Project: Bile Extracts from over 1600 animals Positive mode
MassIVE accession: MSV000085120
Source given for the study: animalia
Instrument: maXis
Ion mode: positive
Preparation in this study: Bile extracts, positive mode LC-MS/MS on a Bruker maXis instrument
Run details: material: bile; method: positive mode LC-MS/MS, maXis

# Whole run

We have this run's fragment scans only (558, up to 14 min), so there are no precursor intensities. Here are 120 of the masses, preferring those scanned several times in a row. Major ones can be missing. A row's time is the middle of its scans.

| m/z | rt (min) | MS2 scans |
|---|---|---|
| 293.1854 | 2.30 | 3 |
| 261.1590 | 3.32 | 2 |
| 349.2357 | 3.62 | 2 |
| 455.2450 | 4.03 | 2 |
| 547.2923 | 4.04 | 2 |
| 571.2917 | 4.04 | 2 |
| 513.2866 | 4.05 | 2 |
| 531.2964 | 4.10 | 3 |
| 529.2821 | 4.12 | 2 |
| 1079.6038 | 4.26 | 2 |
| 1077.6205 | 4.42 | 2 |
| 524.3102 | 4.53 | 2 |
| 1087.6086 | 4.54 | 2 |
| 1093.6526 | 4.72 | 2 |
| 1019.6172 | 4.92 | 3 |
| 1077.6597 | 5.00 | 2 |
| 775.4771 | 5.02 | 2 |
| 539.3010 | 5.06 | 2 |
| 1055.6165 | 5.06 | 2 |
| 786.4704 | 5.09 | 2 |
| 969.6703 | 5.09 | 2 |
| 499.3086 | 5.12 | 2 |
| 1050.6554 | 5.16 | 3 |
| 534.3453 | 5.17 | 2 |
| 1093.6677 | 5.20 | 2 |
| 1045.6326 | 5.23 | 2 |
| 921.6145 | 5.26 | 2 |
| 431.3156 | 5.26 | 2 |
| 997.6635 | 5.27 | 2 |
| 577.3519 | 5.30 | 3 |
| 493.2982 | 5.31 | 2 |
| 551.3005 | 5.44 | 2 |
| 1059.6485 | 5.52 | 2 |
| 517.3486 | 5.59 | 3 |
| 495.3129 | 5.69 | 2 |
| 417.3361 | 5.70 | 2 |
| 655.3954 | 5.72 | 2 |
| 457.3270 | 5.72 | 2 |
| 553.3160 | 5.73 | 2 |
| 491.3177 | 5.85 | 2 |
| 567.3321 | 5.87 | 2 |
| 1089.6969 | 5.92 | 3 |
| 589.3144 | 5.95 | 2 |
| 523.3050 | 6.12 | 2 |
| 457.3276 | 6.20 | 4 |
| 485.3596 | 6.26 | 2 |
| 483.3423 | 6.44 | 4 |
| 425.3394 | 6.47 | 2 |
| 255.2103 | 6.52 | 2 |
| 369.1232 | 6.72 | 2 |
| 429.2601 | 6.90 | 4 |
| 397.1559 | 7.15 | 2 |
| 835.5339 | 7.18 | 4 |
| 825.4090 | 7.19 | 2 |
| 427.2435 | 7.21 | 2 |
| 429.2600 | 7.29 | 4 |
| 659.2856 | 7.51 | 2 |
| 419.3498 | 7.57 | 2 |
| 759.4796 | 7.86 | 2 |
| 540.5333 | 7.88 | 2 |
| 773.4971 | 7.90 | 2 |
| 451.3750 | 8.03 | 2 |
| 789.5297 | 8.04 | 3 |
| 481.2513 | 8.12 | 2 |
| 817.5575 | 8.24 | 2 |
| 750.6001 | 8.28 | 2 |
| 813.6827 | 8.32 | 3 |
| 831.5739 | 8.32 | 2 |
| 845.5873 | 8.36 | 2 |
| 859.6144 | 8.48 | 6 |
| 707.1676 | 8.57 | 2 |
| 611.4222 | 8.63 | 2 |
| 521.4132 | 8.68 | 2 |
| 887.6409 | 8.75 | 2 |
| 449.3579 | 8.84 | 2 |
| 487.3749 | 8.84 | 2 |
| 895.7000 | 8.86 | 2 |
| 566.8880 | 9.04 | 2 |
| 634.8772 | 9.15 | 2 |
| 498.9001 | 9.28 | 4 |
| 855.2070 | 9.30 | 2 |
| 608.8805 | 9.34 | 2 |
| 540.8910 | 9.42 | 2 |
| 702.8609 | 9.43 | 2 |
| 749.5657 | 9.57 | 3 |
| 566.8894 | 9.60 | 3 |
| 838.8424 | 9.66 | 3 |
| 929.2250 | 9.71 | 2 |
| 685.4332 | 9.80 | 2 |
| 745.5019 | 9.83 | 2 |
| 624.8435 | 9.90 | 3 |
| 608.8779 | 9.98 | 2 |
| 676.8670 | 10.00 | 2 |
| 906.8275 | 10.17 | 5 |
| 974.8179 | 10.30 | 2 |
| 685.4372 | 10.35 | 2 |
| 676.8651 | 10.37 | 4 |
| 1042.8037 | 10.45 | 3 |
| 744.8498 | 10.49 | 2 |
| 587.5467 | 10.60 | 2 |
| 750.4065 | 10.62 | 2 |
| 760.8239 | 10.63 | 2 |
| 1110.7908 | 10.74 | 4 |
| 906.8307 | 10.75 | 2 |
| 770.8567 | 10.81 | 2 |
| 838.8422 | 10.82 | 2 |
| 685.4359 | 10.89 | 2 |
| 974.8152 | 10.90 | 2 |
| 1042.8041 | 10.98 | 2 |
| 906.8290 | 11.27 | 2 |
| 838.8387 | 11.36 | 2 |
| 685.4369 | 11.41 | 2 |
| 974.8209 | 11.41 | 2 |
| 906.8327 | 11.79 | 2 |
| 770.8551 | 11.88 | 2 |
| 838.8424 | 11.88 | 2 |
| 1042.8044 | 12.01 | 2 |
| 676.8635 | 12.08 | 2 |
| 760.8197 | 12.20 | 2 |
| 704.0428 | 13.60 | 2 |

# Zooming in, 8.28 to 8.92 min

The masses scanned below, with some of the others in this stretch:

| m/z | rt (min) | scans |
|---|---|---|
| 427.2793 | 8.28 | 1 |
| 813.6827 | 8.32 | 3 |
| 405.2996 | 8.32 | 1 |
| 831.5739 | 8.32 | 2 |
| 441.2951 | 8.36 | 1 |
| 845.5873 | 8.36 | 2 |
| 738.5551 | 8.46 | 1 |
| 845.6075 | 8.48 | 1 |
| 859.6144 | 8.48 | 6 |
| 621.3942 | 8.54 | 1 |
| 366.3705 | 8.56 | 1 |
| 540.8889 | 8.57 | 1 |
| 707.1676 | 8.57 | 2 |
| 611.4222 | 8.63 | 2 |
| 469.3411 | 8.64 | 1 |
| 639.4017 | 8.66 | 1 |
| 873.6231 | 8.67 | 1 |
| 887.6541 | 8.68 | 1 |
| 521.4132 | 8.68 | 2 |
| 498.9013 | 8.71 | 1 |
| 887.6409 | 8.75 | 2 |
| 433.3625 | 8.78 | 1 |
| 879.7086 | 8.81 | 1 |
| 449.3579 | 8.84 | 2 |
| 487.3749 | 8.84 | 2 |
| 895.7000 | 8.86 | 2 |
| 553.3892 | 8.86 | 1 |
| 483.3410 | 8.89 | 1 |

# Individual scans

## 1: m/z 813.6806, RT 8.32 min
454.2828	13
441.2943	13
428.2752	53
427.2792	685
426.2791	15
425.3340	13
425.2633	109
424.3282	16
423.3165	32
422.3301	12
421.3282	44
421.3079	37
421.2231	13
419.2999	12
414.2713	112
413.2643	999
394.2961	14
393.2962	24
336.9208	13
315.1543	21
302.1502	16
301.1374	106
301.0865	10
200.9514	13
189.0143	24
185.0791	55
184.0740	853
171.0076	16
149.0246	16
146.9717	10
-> Lipid: SM 42:2;O2 (C47H93N2O6P, [M+H]+).

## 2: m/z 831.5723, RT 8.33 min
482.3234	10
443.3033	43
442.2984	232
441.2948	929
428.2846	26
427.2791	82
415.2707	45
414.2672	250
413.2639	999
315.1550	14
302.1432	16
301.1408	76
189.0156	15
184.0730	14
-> Tentatively the lipid PC 38:5 (C46H82NO8P, [M+Na]+). The selected precursor is its M+1 isotope peak.

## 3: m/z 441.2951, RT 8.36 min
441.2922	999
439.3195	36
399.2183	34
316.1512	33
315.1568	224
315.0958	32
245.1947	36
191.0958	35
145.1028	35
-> Tentative composition C26H42NaO4+.

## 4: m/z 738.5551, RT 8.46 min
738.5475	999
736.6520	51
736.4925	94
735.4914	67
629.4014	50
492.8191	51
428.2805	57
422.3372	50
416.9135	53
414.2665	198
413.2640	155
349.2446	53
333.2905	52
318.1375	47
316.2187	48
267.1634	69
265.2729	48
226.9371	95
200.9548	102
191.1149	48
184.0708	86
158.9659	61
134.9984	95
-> Tentative composition C41H77N3O6P+. Another ion of the same compound would help confirm this.

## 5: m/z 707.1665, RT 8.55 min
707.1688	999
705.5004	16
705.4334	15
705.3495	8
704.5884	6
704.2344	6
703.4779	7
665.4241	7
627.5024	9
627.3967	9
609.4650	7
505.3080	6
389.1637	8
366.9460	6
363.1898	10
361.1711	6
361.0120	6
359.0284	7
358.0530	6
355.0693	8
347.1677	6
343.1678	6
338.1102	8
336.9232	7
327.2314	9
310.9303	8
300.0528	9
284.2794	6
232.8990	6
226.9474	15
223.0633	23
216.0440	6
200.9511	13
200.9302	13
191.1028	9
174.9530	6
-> Likely siloxane background ion. A better scan would help confirm this.

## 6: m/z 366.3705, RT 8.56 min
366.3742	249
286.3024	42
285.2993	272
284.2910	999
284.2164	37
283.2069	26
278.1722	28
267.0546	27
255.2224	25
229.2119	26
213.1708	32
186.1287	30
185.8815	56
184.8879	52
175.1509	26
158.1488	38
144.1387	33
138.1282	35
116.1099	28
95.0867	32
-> Ion formula C24H48NO+; adduct and structure open. A better scan would help confirm this. Much of the strong signal is not assigned to this ion.

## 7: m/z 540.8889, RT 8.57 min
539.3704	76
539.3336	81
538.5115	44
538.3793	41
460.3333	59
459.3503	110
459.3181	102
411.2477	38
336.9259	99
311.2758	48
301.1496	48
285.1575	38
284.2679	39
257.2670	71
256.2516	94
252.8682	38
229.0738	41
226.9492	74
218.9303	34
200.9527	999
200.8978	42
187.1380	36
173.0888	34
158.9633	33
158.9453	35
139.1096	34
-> Likely inorganic or metal-containing ion. A better scan would help confirm this.

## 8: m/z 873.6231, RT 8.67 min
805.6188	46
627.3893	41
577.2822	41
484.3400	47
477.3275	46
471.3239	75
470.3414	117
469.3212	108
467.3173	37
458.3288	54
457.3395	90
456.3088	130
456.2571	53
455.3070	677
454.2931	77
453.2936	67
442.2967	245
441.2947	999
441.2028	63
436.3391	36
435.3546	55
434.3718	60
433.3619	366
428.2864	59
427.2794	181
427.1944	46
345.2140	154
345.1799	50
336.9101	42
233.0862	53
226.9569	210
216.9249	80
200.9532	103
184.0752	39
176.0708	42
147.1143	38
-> Tentative composition C49H91KN2O6P+. Another ion of the same compound would help confirm this.

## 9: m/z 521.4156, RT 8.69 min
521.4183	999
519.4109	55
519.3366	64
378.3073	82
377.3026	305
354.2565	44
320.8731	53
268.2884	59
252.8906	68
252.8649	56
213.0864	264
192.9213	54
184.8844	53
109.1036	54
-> Ranked ion formulas (unconfirmed): C27H57N2O7+, score 0.10.

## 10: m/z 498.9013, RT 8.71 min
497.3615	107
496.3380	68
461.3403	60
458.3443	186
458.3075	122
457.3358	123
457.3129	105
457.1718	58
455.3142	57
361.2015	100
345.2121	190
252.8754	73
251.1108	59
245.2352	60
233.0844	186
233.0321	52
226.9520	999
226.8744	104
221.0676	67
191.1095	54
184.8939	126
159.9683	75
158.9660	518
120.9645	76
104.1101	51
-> Likely salt cluster ion. A better scan would help confirm this.

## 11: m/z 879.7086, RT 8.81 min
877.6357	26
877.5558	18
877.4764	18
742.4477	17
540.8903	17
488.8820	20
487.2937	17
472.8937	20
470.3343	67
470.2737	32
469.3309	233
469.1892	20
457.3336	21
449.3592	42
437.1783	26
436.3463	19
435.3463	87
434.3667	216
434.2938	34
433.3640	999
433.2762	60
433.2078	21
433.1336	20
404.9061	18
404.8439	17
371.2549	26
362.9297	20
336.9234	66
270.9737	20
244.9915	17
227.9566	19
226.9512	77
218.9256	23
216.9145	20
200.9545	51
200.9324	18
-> Tentative composition C58H96NaO4+. Another ion of the same compound would help confirm this.
Peaks:
433.2762 C29H37O3+

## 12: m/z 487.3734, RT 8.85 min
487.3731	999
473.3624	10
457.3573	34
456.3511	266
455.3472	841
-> Tentative composition C31H51O4+. A better scan would help confirm this.
Peaks:
455.3472 C30H47O3+

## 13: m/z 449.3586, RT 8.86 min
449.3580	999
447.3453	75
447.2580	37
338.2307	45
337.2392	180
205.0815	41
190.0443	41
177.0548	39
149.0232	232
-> Likely formula C26H50O4 ([M+Na]+, ion C26H50NaO4+).

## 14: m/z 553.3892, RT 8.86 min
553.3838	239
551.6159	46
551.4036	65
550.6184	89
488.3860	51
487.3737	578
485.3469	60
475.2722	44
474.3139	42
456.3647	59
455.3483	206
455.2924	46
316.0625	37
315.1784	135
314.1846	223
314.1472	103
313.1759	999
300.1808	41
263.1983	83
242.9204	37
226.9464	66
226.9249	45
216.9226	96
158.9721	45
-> Tentative composition C30H58NaO5S+. A better scan would help confirm this. Much of the strong signal is not assigned to this ion.

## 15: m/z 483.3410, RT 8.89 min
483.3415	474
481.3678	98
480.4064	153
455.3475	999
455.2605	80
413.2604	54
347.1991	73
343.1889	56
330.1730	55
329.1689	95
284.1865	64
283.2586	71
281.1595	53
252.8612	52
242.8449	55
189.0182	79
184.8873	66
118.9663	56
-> Ranked ion formulas (unconfirmed): C26H47N2O6+, score 0.09. Losses from the precursor: CO to 455.3475.

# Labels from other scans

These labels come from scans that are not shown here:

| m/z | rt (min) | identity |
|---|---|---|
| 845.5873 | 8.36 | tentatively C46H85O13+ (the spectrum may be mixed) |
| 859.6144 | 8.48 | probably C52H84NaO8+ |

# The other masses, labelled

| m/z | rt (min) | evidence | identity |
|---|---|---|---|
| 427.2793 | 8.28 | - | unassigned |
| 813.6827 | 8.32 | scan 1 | SM 42:2;O2, C47H93N2O6P [M+H]+ |
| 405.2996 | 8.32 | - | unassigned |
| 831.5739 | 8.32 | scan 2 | perhaps an isotope peak of C46H82NNaO8P+ |
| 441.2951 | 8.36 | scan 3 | tentatively C26H42NaO4+ |
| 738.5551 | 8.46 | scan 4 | tentatively C41H77N3O6P+ |
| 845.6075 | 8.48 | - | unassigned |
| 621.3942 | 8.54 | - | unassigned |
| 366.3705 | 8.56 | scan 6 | probably C24H48NO+ (the spectrum may be mixed) |
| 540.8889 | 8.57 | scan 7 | probably an inorganic or metal-containing ion |
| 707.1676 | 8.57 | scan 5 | probably a siloxane background ion |
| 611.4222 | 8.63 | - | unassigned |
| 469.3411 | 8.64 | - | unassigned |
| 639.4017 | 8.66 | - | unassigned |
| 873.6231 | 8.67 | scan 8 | tentatively C49H91KN2O6P+ |
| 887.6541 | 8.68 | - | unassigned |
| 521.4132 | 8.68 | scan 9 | unassigned |
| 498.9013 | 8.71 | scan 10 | probably a salt cluster ion |
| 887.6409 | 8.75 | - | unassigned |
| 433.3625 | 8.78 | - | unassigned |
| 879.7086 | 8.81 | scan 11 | tentatively C58H96NaO4+ |
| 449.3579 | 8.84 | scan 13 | probably C26H50O4 [M+Na]+ |
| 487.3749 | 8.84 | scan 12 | tentatively C31H51O4+ |
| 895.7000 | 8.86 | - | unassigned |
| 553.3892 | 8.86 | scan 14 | tentatively C30H58NaO5S+ (the spectrum may be mixed) |
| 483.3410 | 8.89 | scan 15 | unassigned |